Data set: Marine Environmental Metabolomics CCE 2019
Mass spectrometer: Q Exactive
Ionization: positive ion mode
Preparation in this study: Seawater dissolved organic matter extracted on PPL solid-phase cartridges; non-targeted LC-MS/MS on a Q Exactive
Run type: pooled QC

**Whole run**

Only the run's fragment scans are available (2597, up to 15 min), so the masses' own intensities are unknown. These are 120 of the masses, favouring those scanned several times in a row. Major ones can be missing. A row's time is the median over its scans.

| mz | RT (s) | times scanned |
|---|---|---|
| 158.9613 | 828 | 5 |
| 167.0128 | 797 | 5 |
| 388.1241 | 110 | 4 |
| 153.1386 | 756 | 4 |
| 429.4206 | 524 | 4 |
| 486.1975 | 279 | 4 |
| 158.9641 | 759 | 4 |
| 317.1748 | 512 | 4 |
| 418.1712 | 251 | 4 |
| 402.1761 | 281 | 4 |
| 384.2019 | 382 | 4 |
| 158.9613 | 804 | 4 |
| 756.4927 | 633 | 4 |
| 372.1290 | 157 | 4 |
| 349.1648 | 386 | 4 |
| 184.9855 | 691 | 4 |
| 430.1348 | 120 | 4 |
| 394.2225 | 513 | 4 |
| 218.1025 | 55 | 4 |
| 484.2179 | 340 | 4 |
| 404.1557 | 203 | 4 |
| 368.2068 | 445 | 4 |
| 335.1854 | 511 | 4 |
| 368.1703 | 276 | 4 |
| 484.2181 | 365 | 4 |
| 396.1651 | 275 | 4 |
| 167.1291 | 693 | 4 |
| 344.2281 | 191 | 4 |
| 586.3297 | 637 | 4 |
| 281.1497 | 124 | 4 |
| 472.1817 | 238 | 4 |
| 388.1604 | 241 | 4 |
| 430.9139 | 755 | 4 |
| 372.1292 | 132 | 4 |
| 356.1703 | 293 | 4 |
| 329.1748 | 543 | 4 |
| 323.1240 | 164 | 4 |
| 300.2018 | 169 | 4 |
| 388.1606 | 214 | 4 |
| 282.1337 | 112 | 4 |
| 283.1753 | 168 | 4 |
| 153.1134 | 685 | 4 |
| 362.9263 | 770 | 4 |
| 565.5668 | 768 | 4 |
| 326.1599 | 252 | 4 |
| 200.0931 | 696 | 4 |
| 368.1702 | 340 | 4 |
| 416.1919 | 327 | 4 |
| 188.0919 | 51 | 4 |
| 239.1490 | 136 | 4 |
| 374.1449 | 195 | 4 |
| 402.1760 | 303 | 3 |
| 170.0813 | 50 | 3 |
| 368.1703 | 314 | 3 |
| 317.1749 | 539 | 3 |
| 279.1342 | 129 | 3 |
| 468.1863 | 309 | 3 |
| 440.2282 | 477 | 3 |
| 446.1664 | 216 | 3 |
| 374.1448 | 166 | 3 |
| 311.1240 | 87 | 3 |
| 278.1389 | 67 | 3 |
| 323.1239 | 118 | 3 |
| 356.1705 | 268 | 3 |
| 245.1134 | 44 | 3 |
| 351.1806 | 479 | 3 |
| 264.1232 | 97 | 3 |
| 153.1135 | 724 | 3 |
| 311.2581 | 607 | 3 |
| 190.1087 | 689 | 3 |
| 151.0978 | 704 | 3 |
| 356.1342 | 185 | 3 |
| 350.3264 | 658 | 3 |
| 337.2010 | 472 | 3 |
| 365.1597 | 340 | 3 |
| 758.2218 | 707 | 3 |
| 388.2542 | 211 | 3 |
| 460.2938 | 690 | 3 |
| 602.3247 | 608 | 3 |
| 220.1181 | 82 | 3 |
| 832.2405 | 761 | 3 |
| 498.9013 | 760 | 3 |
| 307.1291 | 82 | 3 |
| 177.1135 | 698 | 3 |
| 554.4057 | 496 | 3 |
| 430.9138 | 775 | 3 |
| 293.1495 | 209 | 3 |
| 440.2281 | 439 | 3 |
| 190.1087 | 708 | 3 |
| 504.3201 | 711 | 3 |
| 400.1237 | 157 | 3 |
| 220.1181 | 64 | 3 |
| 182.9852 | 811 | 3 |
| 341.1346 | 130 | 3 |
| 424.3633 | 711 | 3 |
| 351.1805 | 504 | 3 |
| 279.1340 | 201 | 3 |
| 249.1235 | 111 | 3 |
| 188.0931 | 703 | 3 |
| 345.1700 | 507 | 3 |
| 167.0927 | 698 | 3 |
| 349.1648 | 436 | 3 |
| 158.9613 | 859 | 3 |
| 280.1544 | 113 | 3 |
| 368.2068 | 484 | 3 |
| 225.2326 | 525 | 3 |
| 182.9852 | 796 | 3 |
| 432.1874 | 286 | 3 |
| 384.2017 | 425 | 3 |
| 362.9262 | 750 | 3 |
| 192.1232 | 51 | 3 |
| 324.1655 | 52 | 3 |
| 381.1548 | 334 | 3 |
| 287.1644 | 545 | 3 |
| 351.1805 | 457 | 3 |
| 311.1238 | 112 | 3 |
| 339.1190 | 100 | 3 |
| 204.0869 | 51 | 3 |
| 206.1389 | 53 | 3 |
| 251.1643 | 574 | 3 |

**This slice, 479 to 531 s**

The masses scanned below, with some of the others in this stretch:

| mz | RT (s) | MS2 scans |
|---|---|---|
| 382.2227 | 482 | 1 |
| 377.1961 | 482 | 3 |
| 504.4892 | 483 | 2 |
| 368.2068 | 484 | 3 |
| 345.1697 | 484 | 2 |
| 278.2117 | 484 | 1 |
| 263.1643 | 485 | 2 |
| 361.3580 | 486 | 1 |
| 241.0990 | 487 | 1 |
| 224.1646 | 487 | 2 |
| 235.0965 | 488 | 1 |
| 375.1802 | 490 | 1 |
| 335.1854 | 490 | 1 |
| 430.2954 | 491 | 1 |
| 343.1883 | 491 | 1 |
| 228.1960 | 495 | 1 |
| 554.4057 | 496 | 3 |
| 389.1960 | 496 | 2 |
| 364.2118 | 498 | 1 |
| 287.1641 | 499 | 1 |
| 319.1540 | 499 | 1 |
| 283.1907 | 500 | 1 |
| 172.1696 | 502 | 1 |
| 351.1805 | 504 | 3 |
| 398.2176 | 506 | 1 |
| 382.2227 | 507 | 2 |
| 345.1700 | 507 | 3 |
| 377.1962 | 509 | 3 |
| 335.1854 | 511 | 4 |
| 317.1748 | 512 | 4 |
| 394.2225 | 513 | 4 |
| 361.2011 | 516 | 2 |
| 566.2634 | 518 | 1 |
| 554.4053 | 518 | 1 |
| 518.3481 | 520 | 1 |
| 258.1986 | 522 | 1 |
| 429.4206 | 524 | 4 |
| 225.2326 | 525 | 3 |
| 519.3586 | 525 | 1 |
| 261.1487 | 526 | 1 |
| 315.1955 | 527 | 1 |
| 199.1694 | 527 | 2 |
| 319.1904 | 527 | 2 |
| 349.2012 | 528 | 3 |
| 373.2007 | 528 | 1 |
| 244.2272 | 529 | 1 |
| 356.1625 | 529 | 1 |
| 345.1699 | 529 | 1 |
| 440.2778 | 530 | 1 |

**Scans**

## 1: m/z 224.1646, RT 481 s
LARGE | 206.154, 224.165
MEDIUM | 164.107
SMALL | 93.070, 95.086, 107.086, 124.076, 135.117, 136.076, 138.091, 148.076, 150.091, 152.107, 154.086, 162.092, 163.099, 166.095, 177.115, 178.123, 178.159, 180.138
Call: Likely formula C13H21NO2 ([M+H]+, ion C13H22NO2+).
Peak assignments: 150.091 C9H12NO+ (loss of C4H10O) | 152.107 C9H14NO+ (loss of C4H8O) | 164.107 C10H14NO+ (loss of C3H8O) | 178.123 C11H16NO+ (loss of C2H6O) | 206.154 C13H20NO+ (loss of H2O) | 224.165 C13H22NO2+ precursor

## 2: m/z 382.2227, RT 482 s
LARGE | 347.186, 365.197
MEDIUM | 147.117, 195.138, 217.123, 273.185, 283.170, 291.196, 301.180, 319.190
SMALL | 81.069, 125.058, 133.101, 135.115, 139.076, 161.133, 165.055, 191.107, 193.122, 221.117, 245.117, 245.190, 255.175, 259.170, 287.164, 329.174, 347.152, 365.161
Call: Likely formula C20H28O6 ([M+NH4]+, ion C20H32NO6+).
Peak assignments: 139.076 C8H11O2+ | 147.117 C11H15+ | 161.133 C12H17+ | 193.122 C12H17O2+ | 195.138 C12H19O2+ | 217.123 C14H17O2+ | 245.190 C17H25O+ | 255.175 C18H23O+ | 273.185 C18H25O2+ | 283.170 C19H23O2+ | 291.196 C18H27O3+ (loss of C2H5NO3) | 301.180 C19H25O3+ | 347.186 C20H27O5+ (loss of H2O + NH3) | 365.197 C20H29O6+ (loss of NH3)

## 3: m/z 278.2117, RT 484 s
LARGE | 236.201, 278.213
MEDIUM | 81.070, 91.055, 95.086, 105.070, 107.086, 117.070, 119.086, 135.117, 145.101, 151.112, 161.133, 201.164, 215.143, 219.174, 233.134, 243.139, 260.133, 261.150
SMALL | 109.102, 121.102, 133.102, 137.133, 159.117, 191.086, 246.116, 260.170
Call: Composition C17H28NO2+; not identified further.
Peak assignments: 81.070 C6H9+ | 91.055 C7H7+ | 95.086 C7H11+ | 105.070 C8H9+ | 107.086 C8H11+ | 109.102 C8H13+ | 117.070 C9H9+ | 119.086 C9H11+ | 121.102 C9H13+ | 135.117 C10H15+ | 137.133 C10H17+ | 151.112 C10H15O+ | 159.117 C12H15+ | 161.133 C12H17+ | 201.164 C15H21+ (loss of C2H7NO2) | 215.143 C15H19O+ | 219.174 C15H23O+ (loss of C2H5NO) | 236.201 C15H26NO+ (loss of C2H2O) | 278.213 C17H28NO2+ precursor

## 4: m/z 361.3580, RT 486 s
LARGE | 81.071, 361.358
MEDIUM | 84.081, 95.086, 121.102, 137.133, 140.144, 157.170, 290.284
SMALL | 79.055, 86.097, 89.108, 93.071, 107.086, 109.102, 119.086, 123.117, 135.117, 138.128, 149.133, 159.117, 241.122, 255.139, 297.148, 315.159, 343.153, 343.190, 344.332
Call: Likely formula C24H44N2 ([M+H]+, ion C24H45N2+).
Peak assignments: 79.055 C6H7+ | 81.071 C6H9+ | 84.081 C5H10N+ | 93.071 C7H9+ | 95.086 C7H11+ | 107.086 C8H11+ | 109.102 C8H13+ | 121.102 C9H13+ | 137.133 C10H17+ | 138.128 C9H16N+ | 140.144 C9H18N+ | 149.133 C11H17+ | 157.170 C9H21N2+ | 344.332 C24H42N+ (loss of NH3) | 361.358 C24H45N2+ precursor
Chance of each structure for C24H44N2 [M+H]+: CC(C)=CCCC(C)=CCCC(C)=CCN(CC=C(C)C)CCCCN (in silico) (0.21) | something else (0.79)

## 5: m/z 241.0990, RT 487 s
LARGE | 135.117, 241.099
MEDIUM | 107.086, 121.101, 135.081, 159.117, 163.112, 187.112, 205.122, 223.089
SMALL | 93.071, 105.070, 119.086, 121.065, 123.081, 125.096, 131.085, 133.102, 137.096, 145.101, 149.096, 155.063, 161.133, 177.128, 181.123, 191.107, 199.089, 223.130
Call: Composition C13H18ClO2+; not identified further.
Peak assignments: 93.071 C7H9+ | 105.070 C8H9+ | 107.086 C8H11+ | 119.086 C9H11+ | 121.065 C8H9O+ | 121.101 C9H13+ | 123.081 C8H11O+ | 125.096 C8H13O+ | 131.085 C10H11+ | 135.081 C9H11O+ | 135.117 C10H15+ | 137.096 C9H13O+ | 149.096 C10H13O+ (loss of C3H5ClO) | 155.063 C9H12Cl+ (loss of C4H6O2) | 159.117 C12H15+ (loss of CH3ClO2) | 161.133 C12H17+ (loss of CHClO2) | 163.112 C11H15O+ (loss of C2H3ClO) | 177.128 C12H17O+ (loss of CHClO) | 181.123 C11H17O2+ (loss of C2HCl) | 187.112 C13H15O+ | 191.107 C12H15O2+ (loss of CH3Cl) | 199.089 C11H16ClO+ (loss of C2H2O) | 205.122 C13H17O2+ (loss of HCl) | 223.089 C13H16ClO+ (loss of H2O) | 241.099 C13H18ClO2+ precursor

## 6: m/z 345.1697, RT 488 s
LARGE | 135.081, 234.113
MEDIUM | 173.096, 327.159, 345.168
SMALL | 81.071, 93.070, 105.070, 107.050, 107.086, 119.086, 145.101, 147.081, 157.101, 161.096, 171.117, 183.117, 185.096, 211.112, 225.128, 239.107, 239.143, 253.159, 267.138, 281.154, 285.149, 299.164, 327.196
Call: Composition C20H25O5+; not identified further.
Peak assignments: 107.050 C7H7O+ | 135.081 C9H11O+ | 173.096 C12H13O+ | 239.143 C17H19O+ | 253.159 C18H21O+ (loss of C2H4O4) | 281.154 C19H21O2+ (loss of CH2O2 + H2O) | 285.149 C18H21O3+ (loss of C2H4O2) | 345.168 C20H25O5+ precursor

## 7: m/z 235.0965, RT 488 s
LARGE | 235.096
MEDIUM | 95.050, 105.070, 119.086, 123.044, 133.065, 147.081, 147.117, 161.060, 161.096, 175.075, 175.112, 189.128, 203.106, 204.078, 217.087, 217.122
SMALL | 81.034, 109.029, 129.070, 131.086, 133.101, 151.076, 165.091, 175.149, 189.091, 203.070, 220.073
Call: Composition C13H15O4+; not identified further.
Peak assignments: 81.034 C5H5O+ | 95.050 C6H7O+ | 105.070 C8H9+ | 109.029 C6H5O2+ | 119.086 C9H11+ | 123.044 C7H7O2+ | 129.070 C10H9+ | 131.086 C10H11+ | 133.065 C9H9O+ | 147.081 C10H11O+ (loss of C3H4O3) | 147.117 C11H15+ (loss of C2O4) | 151.076 C9H11O2+ (loss of C4H4O2) | 161.060 C10H9O2+ (loss of C3H6O2) | 161.096 C11H13O+ (loss of C2H2O3) | 165.091 C10H13O2+ (loss of C3H2O2) | 175.075 C11H11O2+ (loss of C2H4O2) | 189.091 C12H13O2+ (loss of CH2O2) | 203.070 C12H11O3+ (loss of CH4O) | 204.078 C12H12O3+• | 217.087 C13H13O3+ (loss of H2O) | 220.073 C12H12O4+• | 235.096 C13H15O4+ precursor

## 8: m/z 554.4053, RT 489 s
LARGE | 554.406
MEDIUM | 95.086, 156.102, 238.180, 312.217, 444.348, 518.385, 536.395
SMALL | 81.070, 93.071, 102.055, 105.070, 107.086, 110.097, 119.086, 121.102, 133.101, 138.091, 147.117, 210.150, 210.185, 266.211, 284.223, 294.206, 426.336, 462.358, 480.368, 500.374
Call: Likely formula C31H55NO7 ([M+H]+, ion C31H56NO7+).
Peak assignments: 81.070 C6H9+ | 93.071 C7H9+ | 95.086 C7H11+ | 102.055 C4H8NO2+ | 105.070 C8H9+ | 107.086 C8H11+ | 110.097 C7H12N+ | 119.086 C9H11+ | 121.102 C9H13+ | 138.091 C8H12NO+ | 147.117 C11H15+ | 156.102 C8H14NO2+ | 210.150 C12H20NO2+ | 210.185 C13H24NO+ | 238.180 C14H24NO2+ | 284.223 C16H30NO3+ | 312.217 C17H30NO4+ | 444.348 C28H46NO3+ | 462.358 C28H48NO4+ (loss of C3H8O3) | 500.374 C31H50NO4+ (loss of 3 H2O) | 518.385 C31H52NO5+ (loss of 2 H2O) | 536.395 C31H54NO6+ (loss of H2O) | 554.406 C31H56NO7+ precursor

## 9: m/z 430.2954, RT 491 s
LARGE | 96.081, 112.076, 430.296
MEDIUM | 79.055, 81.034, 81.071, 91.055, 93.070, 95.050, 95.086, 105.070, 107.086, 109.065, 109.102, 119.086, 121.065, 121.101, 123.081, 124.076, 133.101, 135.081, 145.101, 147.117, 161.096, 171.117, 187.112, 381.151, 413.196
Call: Composition C26H40NO4+; not identified further.
Peak assignments: 79.055 C6H7+ | 81.034 C5H5O+ | 81.071 C6H9+ | 91.055 C7H7+ | 93.070 C7H9+ | 95.050 C6H7O+ | 95.086 C7H11+ | 96.081 C6H10N+ | 105.070 C8H9+ | 107.086 C8H11+ | 109.065 C7H9O+ | 109.102 C8H13+ | 112.076 C6H10NO+ | 119.086 C9H11+ | 121.065 C8H9O+ | 121.101 C9H13+ | 123.081 C8H11O+ | 124.076 C7H10NO+ | 135.081 C9H11O+ | 147.117 C11H15+ | 161.096 C11H13O+ | 171.117 C13H15+ | 187.112 C13H15O+ | 430.296 C26H40NO4+ precursor

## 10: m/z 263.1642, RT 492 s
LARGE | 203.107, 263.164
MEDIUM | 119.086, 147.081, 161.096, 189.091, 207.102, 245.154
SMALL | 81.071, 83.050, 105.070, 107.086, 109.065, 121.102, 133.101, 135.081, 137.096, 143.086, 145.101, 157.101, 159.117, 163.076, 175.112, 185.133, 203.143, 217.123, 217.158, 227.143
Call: Composition C16H23O3+; not identified further.
Peak assignments: 81.071 C6H9+ | 83.050 C5H7O+ | 105.070 C8H9+ | 107.086 C8H11+ | 109.065 C7H9O+ | 119.086 C9H11+ | 121.102 C9H13+ | 135.081 C9H11O+ | 137.096 C9H13O+ | 143.086 C11H11+ | 147.081 C10H11O+ | 157.101 C12H13+ | 159.117 C12H15+ | 161.096 C11H13O+ | 163.076 C10H11O2+ | 175.112 C12H15O+ (loss of C4H8O2) | 185.133 C14H17+ (loss of C2H6O3) | 189.091 C12H13O2+ (loss of C4H10O) | 203.107 C13H15O2+ (loss of C3H8O) | 203.143 C14H19O+ (loss of C2H4O2) | 207.102 C12H15O3+ (loss of C4H8) | 217.123 C14H17O2+ (loss of C2H6O) | 227.143 C16H19O+ (loss of 2 H2O) | 245.154 C16H21O2+ (loss of H2O) | 263.164 C16H23O3+ precursor

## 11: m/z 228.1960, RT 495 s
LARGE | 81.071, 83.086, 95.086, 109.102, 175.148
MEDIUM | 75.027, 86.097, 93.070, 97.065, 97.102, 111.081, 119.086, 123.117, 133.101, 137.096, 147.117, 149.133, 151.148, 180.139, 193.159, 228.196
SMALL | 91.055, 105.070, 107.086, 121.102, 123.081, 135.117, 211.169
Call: Composition C13H26NO2+; not identified further. Class: Fatty Acyls.
Peak assignments: 81.071 C6H9+ | 83.086 C6H11+ | 86.097 C5H12N+ | 91.055 C7H7+ | 93.070 C7H9+ | 95.086 C7H11+ | 97.065 C6H9O+ | 97.102 C7H13+ | 105.070 C8H9+ | 107.086 C8H11+ | 109.102 C8H13+ | 111.081 C7H11O+ | 119.086 C9H11+ | 121.102 C9H13+ | 123.081 C8H11O+ | 123.117 C9H15+ | 135.117 C10H15+ | 147.117 C11H15+ | 149.133 C11H17+ | 151.148 C11H19+ (loss of C2H7NO2) | 175.148 C13H19+ (loss of 2 H2O + NH3) | 180.139 C11H18NO+ | 193.159 C13H21O+ (loss of H2O + NH3) | 211.169 C13H23O2+ (loss of NH3) | 228.196 C13H26NO2+ precursor

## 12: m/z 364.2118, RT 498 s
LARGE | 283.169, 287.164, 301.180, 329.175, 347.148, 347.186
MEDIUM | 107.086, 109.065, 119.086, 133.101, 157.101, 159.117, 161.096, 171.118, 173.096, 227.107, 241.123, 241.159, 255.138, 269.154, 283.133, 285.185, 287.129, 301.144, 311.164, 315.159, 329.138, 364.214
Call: Likely formula C20H26O5 ([M+NH4]+, ion C20H30NO5+).
Peak assignments: 107.086 C8H11+ | 109.065 C7H9O+ | 119.086 C9H11+ | 157.101 C12H13+ | 159.117 C12H15+ | 161.096 C11H13O+ | 171.118 C13H15+ | 173.096 C12H13O+ | 241.159 C17H21O+ | 269.154 C18H21O2+ | 283.133 C18H19O3+ | 283.169 C19H23O2+ | 285.185 C19H25O2+ (loss of CH5NO3) | 287.129 C17H19O4+ | 287.164 C18H23O3+ (loss of C2H7NO2) | 301.144 C18H21O4+ | 301.180 C19H25O3+ (loss of CH5NO2) | 311.164 C20H23O3+ (loss of 2 H2O + NH3) | 315.159 C19H23O4+ | 329.175 C20H25O4+ (loss of H2O + NH3) | 347.186 C20H27O5+ (loss of NH3) | 364.214 C20H30NO5+ precursor

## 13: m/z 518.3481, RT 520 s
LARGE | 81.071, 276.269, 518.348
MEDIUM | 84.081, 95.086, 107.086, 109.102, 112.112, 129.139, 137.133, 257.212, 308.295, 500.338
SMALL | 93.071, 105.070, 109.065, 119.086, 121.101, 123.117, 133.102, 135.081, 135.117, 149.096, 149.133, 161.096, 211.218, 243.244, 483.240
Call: Tentative composition C30H48NO6+.
Peak assignments: 81.071 C6H9+ | 84.081 C5H10N+ | 93.071 C7H9+ | 95.086 C7H11+ | 105.070 C8H9+ | 107.086 C8H11+ | 109.065 C7H9O+ | 109.102 C8H13+ | 112.112 C7H14N+ | 119.086 C9H11+ | 121.101 C9H13+ | 123.117 C9H15+ | 135.081 C9H11O+ | 135.117 C10H15+ | 137.133 C10H17+ | 149.096 C10H13O+ | 149.133 C11H17+ | 161.096 C11H13O+ | 257.212 C15H29O3+ | 276.269 C19H34N+ | 500.338 C30H46NO5+ (loss of H2O) | 518.348 C30H48NO6+ precursor

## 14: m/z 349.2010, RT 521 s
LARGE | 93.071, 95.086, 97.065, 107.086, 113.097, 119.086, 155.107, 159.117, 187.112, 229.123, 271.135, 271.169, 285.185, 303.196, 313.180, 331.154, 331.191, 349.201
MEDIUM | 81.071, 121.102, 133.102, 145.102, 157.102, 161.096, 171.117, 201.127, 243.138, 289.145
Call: Likely formula C20H28O5 ([M+H]+, ion C20H29O5+).
Peak assignments: 81.071 C6H9+ | 93.071 C7H9+ | 95.086 C7H11+ | 97.065 C6H9O+ | 107.086 C8H11+ | 113.097 C7H13O+ | 119.086 C9H11+ | 121.102 C9H13+ | 155.107 C9H15O2+ | 157.102 C12H13+ | 159.117 C12H15+ | 161.096 C11H13O+ | 171.117 C13H15+ | 187.112 C13H15O+ | 229.123 C15H17O2+ | 243.138 C16H19O2+ | 271.135 C17H19O3+ | 271.169 C18H23O2+ (loss of C2H6O3) | 285.185 C19H25O2+ (loss of CH2O2 + H2O) | 289.145 C17H21O4+ (loss of C3H8O) | 303.196 C19H27O3+ (loss of CH2O2) | 313.180 C20H25O3+ (loss of 2 H2O) | 331.191 C20H27O4+ (loss of H2O) | 349.201 C20H29O5+ precursor
Chance of each structure for C20H28O5 [M+H]+: CC(C)C12C=C3C(O)CC4C5(C)CCC(OC5=O)C4(C)C3(CC1)OO2 (0.07) | Tricholomalide A, C=C1COC2C3C(=O)CC(C(C)C)C3(C)CC3OC(=O)CC3(C)C12O (0.04) | something else (0.89)

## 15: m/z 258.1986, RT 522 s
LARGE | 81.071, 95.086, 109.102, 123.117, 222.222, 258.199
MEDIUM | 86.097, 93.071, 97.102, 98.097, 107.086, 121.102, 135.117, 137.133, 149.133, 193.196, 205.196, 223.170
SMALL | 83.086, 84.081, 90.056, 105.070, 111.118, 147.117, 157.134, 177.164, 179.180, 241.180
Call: Losses from the precursor: HCl to 222.222. Small ions: 149.133 C11H17+, 137.133 C10H17+, 135.117 C10H15+, 123.117 C9H15+, 121.102 C9H13+, 111.118 C8H15+, 109.102 C8H13+, 107.086 C8H11+, 105.070 C8H9+, 98.097 C6H12N+, 97.102 C7H13+, 95.086 C7H11+, 93.071 C7H9+, 86.097 C5H12N+, 84.081 C5H10N+, 83.086 C6H11+, 81.071 C6H9+.

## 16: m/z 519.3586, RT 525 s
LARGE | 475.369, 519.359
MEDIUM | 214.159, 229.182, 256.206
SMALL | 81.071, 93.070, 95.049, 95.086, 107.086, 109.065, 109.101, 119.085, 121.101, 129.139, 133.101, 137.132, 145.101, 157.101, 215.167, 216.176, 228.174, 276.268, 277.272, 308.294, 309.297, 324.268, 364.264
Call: Likely formula C33H46N2O3 ([M+H]+, ion C33H47N2O3+).
Peak assignments: 81.071 C6H9+ | 214.159 C15H20N+ | 229.182 C16H23N+• | 475.369 C32H47N2O+ (loss of CO2) | 519.359 C33H47N2O3+ precursor

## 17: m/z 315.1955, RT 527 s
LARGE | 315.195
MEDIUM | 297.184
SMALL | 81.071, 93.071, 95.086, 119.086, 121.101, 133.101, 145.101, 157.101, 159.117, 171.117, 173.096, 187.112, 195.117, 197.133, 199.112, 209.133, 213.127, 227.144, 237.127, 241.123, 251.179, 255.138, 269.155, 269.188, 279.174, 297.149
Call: Composition C20H27O3+; not identified further.
Peak assignments: 81.071 C6H9+ | 93.071 C7H9+ | 95.086 C7H11+ | 119.086 C9H11+ | 121.101 C9H13+ | 157.101 C12H13+ | 159.117 C12H15+ | 171.117 C13H15+ | 173.096 C12H13O+ | 187.112 C13H15O+ | 195.117 C15H15+ | 197.133 C15H17+ | 199.112 C14H15O+ | 209.133 C16H17+ | 213.127 C15H17O+ | 227.144 C16H19O+ (loss of C4H8O2) | 237.127 C17H17O+ | 241.123 C16H17O2+ (loss of C4H10O) | 251.179 C19H23+ (loss of CH2O2 + H2O) | 269.155 C18H21O2+ (loss of C2H6O) | 315.195 C20H27O3+ precursor

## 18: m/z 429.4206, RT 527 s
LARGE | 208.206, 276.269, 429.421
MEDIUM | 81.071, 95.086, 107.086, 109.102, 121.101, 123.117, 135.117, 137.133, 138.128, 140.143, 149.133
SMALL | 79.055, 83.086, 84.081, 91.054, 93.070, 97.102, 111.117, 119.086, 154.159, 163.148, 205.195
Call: [M+H]+ of C29H52N2; a weak lead is CC(C)=CCNCCCCN(CC=C(C)C)CC1C(C)=CCC2C(C)(C)CCCC12C or something close to it.
Peak assignments: 79.055 C6H7+ | 81.071 C6H9+ | 84.081 C5H10N+ | 93.070 C7H9+ | 95.086 C7H11+ | 107.086 C8H11+ | 109.102 C8H13+ | 121.101 C9H13+ | 123.117 C9H15+ | 135.117 C10H15+ | 137.133 C10H17+ | 138.128 C9H16N+ | 140.143 C9H18N+ | 149.133 C11H17+ | 154.159 C10H20N+ | 208.206 C14H26N+ | 276.269 C19H34N+ | 429.421 C29H53N2+ precursor
Chance of each structure for C29H52N2 [M+H]+: CC(C)=CCNCCCCN(CC=C(C)C)CC1C(C)=CCC2C(C)(C)CCCC12C (0.19) | CC(C)=CCCC(C)=CCCC(C)=CCNCCCCNCC=C(C)CCC=C(C)C (in silico) (0.10) | something else (0.71)

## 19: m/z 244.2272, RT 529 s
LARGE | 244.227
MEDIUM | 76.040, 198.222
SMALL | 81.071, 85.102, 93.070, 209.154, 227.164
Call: [M+H]+ of C14H29NO2; a weak lead is 2-(dodecylamino)acetic acid, CCCCCCCCCCCCNCC(=O)O or something close to it. Class: Carboxylic acids and derivatives.
Peak assignments: 76.040 C2H6NO2+ | 85.102 C6H13+ | 198.222 C13H28N+ (loss of CH2O2) | 244.227 C14H30NO2+ precursor

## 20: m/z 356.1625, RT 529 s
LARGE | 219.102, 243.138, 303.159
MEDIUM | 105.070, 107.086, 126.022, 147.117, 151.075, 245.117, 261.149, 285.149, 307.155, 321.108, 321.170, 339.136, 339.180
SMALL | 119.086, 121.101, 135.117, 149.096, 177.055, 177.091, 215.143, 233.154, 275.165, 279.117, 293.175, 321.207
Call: Tentative composition C18H27ClNO4+.
Peak assignments: 105.070 C8H9+ | 107.086 C8H11+ | 119.086 C9H11+ | 121.101 C9H13+ | 135.117 C10H15+ | 147.117 C11H15+ | 149.096 C10H13O+ | 151.075 C9H11O2+ | 177.055 C10H9O3+ | 177.091 C11H13O2+ | 215.143 C15H19O+ | 219.102 C13H15O3+ | 233.154 C15H21O2+ | 243.138 C16H19O2+ | 245.117 C15H17O3+ | 261.149 C16H21O3+ (loss of C2H6ClNO) | 275.165 C17H23O3+ (loss of CH4ClNO) | 279.117 C16H20ClO2+ (loss of C2H7NO2) | 293.175 C17H25O4+ (loss of CH2ClN) | 339.136 C18H24ClO4+ (loss of NH3)

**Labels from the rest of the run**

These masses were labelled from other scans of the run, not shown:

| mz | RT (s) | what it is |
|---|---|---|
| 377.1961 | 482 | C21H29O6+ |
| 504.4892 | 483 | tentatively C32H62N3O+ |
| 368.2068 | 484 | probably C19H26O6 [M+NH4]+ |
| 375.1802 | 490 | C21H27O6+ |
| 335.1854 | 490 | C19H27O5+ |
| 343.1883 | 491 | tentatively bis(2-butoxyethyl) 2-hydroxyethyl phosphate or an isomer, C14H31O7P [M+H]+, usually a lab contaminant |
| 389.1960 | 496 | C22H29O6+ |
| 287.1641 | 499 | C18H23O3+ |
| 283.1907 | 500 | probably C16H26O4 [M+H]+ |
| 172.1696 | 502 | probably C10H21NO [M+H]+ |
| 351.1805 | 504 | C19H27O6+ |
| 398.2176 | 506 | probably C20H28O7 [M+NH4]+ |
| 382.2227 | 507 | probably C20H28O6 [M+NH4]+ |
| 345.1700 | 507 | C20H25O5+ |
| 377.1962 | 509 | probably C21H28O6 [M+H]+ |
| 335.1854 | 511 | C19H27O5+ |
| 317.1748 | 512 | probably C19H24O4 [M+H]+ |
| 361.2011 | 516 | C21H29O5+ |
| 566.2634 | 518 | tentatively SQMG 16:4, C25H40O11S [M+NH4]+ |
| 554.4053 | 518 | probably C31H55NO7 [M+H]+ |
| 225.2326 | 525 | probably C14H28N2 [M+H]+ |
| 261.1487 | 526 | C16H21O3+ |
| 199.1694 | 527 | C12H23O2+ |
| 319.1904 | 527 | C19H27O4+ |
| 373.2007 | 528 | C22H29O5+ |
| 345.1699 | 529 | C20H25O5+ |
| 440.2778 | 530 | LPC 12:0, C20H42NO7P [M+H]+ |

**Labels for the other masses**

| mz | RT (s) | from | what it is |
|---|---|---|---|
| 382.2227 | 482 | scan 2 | probably C20H28O6 [M+NH4]+ |
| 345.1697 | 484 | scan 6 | C20H25O5+ |
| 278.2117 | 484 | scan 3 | C17H28NO2+ |
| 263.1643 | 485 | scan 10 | C16H23O3+ |
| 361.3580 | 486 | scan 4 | probably C24H44N2 [M+H]+ |
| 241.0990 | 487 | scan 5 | C13H18ClO2+ |
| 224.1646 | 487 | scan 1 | probably C13H21NO2 [M+H]+ |
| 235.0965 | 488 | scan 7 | C13H15O4+ |
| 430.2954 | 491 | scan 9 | C26H40NO4+ |
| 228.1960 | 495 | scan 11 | C13H26NO2+ |
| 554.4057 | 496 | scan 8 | probably C31H55NO7 [M+H]+ |
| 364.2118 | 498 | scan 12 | probably C20H26O5 [M+NH4]+ |
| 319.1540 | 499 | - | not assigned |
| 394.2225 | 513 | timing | probably [M+NH4]+ of the molecule that gives 377.1962 (C21H28O6) |
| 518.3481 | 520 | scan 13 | tentatively C30H48NO6+ |
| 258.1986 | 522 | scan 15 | not assigned |
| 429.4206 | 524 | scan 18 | tentatively CC(C)=CCNCCCCN(CC=C(C)C)CC1C(C)=CCC2C(C)(C)CCCC12C or an isomer, C29H52N2 [M+H]+ |
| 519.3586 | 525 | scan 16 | probably C33H46N2O3 [M+H]+ |
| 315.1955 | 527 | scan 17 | C20H27O3+ |
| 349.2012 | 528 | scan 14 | probably C20H28O5 [M+H]+ |
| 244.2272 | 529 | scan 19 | tentatively 2-(dodecylamino)acetic acid or an isomer, C14H29NO2 [M+H]+, usually a lab contaminant |
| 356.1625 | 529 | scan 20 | tentatively C18H27ClNO4+ |

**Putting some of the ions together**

- At 509 s, 2 masses probably come from one molecule, C21H28O6: 377.1962 [M+H]+ and 394.2225 [M+NH4]+.